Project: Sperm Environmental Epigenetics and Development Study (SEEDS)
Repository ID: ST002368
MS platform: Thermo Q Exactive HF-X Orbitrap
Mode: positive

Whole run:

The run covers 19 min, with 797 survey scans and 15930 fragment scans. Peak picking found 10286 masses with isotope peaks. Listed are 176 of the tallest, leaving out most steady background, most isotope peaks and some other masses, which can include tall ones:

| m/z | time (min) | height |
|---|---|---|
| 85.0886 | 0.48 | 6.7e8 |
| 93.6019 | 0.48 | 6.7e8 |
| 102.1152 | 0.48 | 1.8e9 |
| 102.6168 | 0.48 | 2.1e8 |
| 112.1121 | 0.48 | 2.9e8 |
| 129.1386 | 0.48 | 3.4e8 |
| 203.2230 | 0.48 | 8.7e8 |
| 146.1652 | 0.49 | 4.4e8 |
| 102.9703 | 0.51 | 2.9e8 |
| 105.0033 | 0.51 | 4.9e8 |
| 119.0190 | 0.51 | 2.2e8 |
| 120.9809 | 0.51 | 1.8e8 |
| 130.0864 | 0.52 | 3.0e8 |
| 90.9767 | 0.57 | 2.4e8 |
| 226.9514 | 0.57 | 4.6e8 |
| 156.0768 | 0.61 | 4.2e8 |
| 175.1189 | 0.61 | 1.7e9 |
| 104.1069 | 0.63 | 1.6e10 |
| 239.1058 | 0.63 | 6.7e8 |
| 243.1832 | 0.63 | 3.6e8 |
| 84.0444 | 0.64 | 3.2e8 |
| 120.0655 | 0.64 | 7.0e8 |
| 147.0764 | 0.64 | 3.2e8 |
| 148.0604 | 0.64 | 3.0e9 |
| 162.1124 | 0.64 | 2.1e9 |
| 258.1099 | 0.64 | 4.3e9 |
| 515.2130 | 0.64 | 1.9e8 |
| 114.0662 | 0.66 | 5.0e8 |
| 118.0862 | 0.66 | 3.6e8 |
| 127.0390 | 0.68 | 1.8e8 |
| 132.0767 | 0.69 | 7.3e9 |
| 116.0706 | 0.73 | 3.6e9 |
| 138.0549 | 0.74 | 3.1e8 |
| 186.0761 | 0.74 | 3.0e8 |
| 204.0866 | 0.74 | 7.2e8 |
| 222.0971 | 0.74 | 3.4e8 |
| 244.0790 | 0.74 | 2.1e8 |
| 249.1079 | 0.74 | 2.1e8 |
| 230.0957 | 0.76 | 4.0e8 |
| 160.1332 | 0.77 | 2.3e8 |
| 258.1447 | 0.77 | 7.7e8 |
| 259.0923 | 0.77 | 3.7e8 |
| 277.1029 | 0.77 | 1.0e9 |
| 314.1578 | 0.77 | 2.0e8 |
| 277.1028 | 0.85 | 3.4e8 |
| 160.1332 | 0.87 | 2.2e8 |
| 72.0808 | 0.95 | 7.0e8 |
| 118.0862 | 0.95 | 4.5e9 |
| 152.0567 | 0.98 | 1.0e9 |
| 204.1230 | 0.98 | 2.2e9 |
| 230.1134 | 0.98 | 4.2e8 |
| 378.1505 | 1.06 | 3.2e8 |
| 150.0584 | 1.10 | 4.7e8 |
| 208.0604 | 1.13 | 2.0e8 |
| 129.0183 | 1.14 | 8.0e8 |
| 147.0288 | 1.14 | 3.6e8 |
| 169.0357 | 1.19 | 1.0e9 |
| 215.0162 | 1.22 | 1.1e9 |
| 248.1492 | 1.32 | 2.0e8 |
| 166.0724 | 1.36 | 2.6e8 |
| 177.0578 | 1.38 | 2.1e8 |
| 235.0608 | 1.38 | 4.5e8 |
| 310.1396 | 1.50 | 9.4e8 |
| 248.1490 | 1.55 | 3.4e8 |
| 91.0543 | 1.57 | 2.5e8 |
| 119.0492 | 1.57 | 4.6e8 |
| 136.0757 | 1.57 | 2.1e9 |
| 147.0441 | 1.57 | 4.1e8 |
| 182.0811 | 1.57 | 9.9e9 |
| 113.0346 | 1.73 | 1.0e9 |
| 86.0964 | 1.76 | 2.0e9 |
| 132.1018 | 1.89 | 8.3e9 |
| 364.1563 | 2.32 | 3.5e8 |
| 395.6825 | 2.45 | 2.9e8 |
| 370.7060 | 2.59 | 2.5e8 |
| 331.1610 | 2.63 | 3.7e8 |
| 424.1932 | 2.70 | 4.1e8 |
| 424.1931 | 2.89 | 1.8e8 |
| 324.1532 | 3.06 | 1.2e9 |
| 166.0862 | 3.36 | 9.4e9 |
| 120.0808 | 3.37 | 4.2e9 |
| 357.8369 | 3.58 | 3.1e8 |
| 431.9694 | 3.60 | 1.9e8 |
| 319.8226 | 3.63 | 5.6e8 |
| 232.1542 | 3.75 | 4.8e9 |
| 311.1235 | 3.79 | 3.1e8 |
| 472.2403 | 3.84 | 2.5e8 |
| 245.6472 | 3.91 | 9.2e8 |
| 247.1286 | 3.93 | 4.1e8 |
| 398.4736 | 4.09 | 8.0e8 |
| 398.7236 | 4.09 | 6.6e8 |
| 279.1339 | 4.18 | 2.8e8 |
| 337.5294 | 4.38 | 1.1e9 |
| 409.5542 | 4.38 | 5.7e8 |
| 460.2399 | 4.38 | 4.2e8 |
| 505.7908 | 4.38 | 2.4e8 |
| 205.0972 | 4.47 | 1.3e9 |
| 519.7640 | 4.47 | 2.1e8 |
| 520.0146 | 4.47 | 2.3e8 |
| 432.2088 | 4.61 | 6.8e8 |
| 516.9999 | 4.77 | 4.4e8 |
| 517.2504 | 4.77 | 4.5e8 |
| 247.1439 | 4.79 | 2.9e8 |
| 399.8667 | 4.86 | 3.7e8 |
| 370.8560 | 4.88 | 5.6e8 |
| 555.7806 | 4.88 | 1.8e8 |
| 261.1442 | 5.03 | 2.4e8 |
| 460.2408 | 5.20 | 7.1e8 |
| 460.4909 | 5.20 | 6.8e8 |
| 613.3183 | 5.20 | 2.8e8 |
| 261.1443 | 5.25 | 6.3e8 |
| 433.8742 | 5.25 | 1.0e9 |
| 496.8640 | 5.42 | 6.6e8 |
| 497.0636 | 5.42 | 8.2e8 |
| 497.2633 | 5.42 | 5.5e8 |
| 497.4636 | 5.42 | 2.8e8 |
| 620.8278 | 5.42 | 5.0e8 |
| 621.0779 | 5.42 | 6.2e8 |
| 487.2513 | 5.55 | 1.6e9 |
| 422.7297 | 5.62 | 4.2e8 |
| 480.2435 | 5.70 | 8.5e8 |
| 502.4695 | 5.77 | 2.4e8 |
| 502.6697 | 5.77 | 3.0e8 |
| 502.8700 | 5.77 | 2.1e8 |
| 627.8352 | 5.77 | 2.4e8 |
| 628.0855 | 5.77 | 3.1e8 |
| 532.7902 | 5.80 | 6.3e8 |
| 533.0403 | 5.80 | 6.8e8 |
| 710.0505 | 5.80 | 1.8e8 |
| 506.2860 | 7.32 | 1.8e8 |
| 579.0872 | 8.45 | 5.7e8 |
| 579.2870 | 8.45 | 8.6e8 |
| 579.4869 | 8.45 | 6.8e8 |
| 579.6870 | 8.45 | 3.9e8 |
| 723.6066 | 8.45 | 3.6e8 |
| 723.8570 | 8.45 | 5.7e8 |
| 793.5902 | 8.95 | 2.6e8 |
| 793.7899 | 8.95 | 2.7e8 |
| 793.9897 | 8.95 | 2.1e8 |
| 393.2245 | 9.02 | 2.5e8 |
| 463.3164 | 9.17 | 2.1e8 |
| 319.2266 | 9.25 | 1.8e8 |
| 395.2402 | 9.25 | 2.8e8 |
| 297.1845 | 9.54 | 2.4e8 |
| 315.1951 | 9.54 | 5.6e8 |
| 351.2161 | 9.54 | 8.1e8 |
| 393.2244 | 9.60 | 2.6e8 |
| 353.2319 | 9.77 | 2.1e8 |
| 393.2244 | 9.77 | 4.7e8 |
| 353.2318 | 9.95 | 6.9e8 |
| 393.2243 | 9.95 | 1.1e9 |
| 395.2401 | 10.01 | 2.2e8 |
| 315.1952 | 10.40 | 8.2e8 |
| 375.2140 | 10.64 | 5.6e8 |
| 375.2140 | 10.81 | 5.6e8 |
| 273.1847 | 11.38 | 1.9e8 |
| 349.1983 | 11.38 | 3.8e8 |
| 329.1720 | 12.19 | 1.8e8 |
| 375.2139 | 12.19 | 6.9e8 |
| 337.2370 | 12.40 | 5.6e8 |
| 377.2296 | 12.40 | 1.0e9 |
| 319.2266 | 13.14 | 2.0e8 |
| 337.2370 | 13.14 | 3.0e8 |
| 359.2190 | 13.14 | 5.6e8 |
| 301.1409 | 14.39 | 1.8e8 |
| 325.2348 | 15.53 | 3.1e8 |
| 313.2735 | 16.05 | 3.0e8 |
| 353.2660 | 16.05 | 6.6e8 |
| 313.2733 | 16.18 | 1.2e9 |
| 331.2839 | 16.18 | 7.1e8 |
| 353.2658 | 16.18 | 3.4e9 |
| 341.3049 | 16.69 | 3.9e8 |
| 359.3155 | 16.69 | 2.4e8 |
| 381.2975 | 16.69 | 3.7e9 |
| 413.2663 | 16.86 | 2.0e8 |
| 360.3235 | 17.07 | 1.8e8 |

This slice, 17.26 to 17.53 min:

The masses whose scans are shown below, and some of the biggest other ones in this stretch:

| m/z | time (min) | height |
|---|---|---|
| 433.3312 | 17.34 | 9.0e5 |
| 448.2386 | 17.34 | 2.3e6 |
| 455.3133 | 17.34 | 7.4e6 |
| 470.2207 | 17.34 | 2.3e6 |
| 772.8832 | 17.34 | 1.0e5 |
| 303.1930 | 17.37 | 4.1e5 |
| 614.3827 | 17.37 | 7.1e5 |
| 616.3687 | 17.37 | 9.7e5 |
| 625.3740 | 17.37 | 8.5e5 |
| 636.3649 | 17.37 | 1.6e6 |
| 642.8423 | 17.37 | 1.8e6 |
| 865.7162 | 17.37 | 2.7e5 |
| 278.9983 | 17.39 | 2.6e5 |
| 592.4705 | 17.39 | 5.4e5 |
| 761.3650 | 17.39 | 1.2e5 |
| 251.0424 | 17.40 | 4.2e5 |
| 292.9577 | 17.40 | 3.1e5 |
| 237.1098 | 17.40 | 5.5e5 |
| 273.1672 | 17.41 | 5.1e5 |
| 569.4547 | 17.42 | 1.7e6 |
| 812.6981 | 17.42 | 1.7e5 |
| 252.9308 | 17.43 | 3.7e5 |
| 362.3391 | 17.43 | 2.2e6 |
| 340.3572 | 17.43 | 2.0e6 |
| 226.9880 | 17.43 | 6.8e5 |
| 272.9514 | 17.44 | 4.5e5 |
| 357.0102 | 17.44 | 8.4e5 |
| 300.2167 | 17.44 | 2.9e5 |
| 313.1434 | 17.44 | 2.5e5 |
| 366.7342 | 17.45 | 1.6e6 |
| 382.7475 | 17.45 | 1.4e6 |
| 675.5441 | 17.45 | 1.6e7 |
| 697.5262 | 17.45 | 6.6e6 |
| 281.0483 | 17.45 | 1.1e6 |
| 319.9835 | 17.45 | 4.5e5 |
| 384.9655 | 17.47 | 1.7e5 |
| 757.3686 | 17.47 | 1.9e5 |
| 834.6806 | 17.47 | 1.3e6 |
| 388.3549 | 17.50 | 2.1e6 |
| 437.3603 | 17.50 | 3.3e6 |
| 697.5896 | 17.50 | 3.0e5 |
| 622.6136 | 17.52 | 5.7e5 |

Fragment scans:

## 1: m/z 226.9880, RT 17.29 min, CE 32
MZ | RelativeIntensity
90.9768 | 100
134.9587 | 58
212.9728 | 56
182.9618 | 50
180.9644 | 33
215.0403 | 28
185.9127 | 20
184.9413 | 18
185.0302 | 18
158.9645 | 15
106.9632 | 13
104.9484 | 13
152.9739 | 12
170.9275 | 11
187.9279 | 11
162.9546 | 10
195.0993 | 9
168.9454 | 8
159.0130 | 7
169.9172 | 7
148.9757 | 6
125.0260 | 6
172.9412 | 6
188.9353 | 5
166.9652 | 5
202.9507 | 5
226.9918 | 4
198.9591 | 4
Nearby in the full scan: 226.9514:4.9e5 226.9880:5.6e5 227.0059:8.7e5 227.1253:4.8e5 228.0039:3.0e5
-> Likely inorganic or metal-containing ion. The spectrum may be mixed.

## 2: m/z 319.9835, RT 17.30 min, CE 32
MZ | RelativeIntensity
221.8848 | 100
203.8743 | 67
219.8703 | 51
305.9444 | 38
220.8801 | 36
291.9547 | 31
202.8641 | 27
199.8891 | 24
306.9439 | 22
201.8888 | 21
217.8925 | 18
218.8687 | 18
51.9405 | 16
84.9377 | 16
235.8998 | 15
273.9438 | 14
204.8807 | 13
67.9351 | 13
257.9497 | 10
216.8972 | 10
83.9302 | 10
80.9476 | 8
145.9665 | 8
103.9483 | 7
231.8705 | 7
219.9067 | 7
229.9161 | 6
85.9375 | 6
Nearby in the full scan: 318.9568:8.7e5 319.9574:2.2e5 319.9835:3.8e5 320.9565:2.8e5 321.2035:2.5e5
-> Likely inorganic or metal-containing ion.

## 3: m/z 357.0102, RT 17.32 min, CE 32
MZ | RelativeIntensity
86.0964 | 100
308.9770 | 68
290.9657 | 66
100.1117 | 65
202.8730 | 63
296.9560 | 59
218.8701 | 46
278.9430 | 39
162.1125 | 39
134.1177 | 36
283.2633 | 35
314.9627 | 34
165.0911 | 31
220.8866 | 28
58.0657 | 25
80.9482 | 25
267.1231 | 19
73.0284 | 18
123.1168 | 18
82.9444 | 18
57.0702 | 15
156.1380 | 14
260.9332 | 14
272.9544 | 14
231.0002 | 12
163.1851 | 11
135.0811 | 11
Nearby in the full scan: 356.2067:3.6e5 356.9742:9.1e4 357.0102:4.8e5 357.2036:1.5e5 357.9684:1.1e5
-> Likely inorganic or metal-containing ion.

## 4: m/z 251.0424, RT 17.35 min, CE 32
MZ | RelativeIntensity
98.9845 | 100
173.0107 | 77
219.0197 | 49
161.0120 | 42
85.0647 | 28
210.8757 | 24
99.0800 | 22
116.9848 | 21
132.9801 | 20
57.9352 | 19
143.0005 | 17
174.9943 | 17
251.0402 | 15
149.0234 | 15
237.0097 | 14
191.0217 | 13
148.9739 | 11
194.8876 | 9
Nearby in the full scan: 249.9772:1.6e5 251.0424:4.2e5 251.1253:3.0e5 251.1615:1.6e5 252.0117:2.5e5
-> Low-mass fragments fit 85.0647 C5H9O+. The spectrum may be mixed.

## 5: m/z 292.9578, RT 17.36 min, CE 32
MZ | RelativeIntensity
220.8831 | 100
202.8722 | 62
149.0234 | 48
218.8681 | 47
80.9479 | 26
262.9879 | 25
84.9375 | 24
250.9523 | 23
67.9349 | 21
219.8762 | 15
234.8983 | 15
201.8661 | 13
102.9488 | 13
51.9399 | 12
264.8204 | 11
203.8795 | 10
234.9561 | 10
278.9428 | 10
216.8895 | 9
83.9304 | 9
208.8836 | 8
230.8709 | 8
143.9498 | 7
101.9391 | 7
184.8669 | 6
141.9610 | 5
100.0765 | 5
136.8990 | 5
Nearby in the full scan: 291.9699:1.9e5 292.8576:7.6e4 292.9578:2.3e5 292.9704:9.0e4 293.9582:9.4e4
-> Likely inorganic or metal-containing ion.

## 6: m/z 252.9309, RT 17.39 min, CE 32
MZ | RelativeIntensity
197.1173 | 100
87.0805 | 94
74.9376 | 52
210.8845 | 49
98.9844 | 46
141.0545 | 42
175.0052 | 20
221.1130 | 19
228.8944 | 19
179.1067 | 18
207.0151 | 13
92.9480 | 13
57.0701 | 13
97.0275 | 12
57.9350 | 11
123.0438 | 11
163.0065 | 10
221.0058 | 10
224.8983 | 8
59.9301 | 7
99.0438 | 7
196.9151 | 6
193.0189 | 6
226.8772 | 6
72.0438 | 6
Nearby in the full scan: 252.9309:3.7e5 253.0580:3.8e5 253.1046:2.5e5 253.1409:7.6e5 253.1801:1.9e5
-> Losses from the precursor: C3H6 to 210.8845. The spectrum may be mixed.

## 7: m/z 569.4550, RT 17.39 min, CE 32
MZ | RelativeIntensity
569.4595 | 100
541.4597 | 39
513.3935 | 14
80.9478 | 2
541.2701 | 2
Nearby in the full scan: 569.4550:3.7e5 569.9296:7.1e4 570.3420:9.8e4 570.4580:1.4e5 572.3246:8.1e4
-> Losses from the precursor: CO to 541.4597, C4H8 to 513.3935.

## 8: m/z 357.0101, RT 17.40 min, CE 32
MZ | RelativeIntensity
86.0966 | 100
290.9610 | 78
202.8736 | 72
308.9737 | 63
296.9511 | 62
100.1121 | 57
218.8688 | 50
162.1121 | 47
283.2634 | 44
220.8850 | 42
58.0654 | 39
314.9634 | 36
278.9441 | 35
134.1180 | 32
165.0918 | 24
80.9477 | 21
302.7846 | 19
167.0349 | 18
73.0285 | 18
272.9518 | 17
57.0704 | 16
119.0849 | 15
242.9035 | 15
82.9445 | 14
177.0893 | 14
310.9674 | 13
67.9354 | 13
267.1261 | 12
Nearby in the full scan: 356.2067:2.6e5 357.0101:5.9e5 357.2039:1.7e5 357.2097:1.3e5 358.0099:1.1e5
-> Likely inorganic or metal-containing ion.

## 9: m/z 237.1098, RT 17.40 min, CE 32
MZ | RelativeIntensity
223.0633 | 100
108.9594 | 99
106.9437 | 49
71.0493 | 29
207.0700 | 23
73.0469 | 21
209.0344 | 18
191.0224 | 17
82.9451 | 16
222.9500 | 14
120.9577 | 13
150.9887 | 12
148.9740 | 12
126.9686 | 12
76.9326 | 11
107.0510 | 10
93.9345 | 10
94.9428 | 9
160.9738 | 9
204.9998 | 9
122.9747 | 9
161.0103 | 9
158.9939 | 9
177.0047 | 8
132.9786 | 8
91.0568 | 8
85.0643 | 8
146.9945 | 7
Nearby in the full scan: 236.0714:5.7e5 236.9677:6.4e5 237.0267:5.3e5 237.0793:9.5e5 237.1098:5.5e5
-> Likely siloxane background ion. A better scan would help confirm this. The spectrum may be mixed.

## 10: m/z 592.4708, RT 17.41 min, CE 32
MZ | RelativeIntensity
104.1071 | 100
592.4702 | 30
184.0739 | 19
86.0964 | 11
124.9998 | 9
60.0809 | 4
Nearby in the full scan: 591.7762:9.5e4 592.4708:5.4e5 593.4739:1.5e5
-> Lipid LPC O-24:1 (C32H66NO6P, [M+H]+); chains and positions are not fixed.
Assigned peaks: m/z 60.0809 C3H10N+; m/z 86.0964 C5H12N+; m/z 104.1071 C5H14NO+; m/z 124.9998 C2H6O4P+; m/z 184.0739 C5H15NO4P+; m/z 592.4702 C32H67NO6P+ (precursor)

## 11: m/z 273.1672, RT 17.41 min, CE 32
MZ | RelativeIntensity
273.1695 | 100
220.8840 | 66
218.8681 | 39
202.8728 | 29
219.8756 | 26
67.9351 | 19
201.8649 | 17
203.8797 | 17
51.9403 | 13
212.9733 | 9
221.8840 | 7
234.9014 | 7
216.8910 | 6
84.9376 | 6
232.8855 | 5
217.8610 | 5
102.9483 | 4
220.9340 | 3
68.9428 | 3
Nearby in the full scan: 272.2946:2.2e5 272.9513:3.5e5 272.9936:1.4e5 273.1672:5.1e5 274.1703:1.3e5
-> Likely inorganic or metal-containing ion. The spectrum may be mixed.

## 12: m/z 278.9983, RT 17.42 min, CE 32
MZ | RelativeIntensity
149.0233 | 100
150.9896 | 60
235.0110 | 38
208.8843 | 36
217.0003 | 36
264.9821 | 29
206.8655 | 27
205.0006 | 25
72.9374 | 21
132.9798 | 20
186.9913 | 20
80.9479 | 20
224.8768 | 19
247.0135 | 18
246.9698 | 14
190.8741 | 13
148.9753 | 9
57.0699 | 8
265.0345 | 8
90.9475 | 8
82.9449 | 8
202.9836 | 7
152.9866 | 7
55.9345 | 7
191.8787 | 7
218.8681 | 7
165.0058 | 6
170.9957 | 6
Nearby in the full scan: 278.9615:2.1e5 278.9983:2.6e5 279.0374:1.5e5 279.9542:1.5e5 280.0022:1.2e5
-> Likely inorganic or metal-containing ion. The spectrum may be mixed.

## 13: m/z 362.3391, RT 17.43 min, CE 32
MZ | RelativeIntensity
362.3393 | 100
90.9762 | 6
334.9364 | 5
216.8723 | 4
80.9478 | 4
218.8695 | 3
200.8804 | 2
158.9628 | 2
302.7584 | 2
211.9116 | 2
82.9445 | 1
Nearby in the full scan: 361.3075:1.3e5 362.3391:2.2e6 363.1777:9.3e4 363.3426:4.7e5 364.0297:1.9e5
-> Ion formula C22H45NNaO+; adduct and structure open. Another ion of the same compound would help confirm this.

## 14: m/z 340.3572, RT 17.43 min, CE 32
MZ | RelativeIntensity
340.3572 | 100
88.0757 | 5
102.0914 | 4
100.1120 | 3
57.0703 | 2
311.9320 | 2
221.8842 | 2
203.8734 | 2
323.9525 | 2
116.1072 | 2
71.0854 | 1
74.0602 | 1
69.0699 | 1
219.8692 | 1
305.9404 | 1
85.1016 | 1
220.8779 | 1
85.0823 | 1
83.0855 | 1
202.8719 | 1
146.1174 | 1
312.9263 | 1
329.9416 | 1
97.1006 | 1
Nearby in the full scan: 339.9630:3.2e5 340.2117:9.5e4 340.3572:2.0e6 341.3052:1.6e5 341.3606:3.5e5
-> Likely formula C22H45NO ([M+H]+, ion C22H46NO+).
Assigned peaks: m/z 57.0703 C4H9+; m/z 69.0699 C5H9+; m/z 71.0854 C5H11+; m/z 74.0602 C3H8NO+; m/z 83.0855 C6H11+; m/z 85.1016 C6H13+; m/z 88.0757 C4H10NO+; m/z 97.1006 C7H13+; m/z 100.1120 C6H14N+; m/z 102.0914 C5H12NO+; m/z 116.1072 C6H14NO+; m/z 340.3572 C22H46NO+ (precursor)
Structure candidates for C22H45NO [M+H]+, most likely first: 0.48 Docosanamide, CCCCCCCCCCCCCCCCCCCCCC(N)=O; 0.52 other

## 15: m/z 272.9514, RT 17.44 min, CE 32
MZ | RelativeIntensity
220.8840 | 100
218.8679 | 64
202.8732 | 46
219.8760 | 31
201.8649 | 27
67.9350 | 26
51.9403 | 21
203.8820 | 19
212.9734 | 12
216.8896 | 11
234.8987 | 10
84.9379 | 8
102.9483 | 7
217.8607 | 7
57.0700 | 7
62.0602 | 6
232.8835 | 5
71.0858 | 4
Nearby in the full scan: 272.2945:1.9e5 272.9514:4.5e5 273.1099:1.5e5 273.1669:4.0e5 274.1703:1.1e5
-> Likely inorganic or metal-containing ion. The spectrum may be mixed.

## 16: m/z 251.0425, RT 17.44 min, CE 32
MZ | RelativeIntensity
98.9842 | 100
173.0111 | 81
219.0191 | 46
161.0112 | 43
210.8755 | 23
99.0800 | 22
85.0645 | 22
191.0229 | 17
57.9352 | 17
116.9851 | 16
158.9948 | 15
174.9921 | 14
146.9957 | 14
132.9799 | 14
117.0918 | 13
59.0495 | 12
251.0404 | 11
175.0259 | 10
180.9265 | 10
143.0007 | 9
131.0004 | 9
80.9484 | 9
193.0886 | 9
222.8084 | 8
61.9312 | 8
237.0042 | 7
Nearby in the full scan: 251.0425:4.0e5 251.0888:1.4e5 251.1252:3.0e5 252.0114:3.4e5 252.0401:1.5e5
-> Low-mass fragments fit 85.0645 C5H9O+, 59.0495 C3H7O+. The spectrum may be mixed.

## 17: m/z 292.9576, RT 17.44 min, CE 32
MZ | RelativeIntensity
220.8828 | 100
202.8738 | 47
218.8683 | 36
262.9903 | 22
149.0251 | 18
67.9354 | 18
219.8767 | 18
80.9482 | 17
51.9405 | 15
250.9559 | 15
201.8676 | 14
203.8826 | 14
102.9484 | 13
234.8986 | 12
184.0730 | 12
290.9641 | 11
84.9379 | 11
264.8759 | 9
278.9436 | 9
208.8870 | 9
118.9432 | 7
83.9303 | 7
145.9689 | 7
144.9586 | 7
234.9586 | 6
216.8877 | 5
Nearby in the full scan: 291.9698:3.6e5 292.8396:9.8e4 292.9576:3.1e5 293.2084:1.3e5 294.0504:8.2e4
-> Likely inorganic or metal-containing ion.

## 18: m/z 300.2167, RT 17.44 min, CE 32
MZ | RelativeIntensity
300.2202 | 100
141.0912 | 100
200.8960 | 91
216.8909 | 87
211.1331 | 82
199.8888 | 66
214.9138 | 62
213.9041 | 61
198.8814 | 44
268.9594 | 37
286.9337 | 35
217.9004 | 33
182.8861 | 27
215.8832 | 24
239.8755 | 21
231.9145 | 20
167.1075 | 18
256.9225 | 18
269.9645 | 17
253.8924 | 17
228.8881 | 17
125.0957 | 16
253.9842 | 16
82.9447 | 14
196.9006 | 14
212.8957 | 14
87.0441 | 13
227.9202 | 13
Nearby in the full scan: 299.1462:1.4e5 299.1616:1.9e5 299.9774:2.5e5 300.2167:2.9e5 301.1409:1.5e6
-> Low-mass fragments fit 141.0912 C8H13O2+, 87.0441 C4H7O2+. The spectrum may be mixed.

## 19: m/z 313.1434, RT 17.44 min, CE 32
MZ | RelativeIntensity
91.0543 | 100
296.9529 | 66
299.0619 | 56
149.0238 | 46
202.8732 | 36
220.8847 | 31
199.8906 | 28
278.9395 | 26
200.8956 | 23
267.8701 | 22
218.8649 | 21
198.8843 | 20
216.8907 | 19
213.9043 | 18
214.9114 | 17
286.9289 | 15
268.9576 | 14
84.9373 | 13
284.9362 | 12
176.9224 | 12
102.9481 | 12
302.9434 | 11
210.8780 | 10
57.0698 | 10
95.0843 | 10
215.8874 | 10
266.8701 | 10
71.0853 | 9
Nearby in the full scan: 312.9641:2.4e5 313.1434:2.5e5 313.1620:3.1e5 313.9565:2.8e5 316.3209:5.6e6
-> Tentatively Benzyl butyl phthalate, CCCCOC(=O)c1ccccc1C(=O)OCc1ccccc1 or a related isomer (C19H20O4, [M+H]+). The spectrum may be mixed.

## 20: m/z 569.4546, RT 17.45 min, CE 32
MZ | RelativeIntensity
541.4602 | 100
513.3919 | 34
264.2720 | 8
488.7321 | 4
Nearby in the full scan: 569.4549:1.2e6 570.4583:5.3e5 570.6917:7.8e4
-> Losses from the precursor: CO to 541.4602, C4H8 to 513.3919.

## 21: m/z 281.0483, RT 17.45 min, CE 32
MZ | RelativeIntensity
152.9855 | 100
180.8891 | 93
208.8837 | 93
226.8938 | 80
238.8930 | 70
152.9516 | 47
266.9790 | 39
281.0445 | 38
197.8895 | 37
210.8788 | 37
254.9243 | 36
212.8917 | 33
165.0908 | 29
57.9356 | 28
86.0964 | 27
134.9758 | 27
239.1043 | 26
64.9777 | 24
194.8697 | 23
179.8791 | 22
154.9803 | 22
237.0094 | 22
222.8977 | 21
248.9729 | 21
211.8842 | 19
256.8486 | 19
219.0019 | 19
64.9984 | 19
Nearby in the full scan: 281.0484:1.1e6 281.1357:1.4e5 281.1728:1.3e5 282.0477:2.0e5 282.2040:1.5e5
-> Likely inorganic or metal-containing ion.

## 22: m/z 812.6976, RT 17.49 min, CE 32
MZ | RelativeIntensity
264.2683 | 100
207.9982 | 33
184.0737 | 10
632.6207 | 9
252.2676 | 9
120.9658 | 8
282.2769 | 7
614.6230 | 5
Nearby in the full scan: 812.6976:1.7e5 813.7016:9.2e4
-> HexCer 18:1;O2/24:0, C48H93NO8, [M+H]+; hexosylceramide by its class-specific fragments.
Assigned peaks: m/z 264.2683 C18H34N+; m/z 614.6230 C42H80NO+

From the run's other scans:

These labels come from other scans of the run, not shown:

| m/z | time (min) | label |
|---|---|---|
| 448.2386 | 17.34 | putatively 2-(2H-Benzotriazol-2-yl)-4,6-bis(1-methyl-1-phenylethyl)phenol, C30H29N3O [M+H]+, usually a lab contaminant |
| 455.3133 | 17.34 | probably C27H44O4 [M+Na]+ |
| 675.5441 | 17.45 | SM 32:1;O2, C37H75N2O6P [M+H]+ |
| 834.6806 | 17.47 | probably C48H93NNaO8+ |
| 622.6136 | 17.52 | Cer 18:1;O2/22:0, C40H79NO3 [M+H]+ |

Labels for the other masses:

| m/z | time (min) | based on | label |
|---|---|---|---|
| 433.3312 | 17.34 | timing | probably [M+H]+ of the molecule that gives 455.3133 (C27H44O4) |
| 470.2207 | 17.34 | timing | probably [M+Na]+ of the molecule that gives 448.2386 (C30H29N3O), usually a lab contaminant |
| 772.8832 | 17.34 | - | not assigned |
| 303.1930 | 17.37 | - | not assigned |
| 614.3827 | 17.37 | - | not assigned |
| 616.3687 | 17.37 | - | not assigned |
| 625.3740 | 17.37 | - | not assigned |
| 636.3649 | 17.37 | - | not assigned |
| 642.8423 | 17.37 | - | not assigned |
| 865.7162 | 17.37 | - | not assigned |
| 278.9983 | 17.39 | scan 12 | probably an inorganic or metal-containing ion |
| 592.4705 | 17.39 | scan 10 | LPC O-24:1, C32H66NO6P [M+H]+ |
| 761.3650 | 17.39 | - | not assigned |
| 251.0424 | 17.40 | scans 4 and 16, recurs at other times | not assigned (perhaps background, or a peak's tail) |
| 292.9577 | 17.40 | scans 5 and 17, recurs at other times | probably an inorganic or metal-containing ion (perhaps background, or a peak's tail) |
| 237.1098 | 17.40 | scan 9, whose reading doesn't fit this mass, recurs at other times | not assigned (perhaps background, or a peak's tail) |
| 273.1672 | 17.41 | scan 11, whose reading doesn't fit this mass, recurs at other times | not assigned (perhaps background, or a peak's tail) |
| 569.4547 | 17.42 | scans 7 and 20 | not assigned |
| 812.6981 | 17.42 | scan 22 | HexCer 18:1;O2/24:0, C48H93NO8 [M+H]+ |
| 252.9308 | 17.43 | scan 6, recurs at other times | not assigned (perhaps background, or a peak's tail) |
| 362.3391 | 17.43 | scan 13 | probably C22H45NNaO+ |
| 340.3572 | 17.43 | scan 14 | probably C22H45NO [M+H]+ |
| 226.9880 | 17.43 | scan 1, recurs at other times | probably an inorganic or metal-containing ion (perhaps background, or a peak's tail) |
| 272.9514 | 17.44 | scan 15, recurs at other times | probably an inorganic or metal-containing ion (perhaps background, or a peak's tail) |
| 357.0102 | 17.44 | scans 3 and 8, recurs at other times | probably an inorganic or metal-containing ion (perhaps background, or a peak's tail) |
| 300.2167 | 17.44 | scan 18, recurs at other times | not assigned (perhaps background, or a peak's tail) |
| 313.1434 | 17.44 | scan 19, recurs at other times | tentatively Benzyl butyl phthalate or an isomer, C19H20O4 [M+H]+ (the spectrum may be mixed), usually a lab contaminant (perhaps background, or a peak's tail) |
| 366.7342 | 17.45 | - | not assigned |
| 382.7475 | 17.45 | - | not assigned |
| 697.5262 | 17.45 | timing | probably [M+Na]+ of the molecule that gives 675.5441 (SM 32:1;O2) |
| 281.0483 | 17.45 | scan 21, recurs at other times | probably an inorganic or metal-containing ion (perhaps background, or a peak's tail) |
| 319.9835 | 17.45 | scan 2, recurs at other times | probably an inorganic or metal-containing ion (perhaps background, or a peak's tail) |
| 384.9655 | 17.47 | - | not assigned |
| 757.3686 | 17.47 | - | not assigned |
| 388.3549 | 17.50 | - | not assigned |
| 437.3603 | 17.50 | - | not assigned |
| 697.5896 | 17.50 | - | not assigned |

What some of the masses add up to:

- At 17.34 min, 2 masses probably come from one molecule, putatively 2-(2H-Benzotriazol-2-yl)-4,6-bis(1-methyl-1-phenylethyl)phenol (C30H29N3O), usually a lab contaminant: 448.2386 [M+H]+ and 470.2207 [M+Na]+.
- At 17.34 min, 2 masses probably come from one molecule, C27H44O4: 455.3133 [M+Na]+ and 433.3312 [M+H]+.
- At 17.45 min, 2 masses probably come from one molecule, SM 32:1;O2 (C37H75N2O6P): 675.5441 [M+H]+ and 697.5262 [M+Na]+.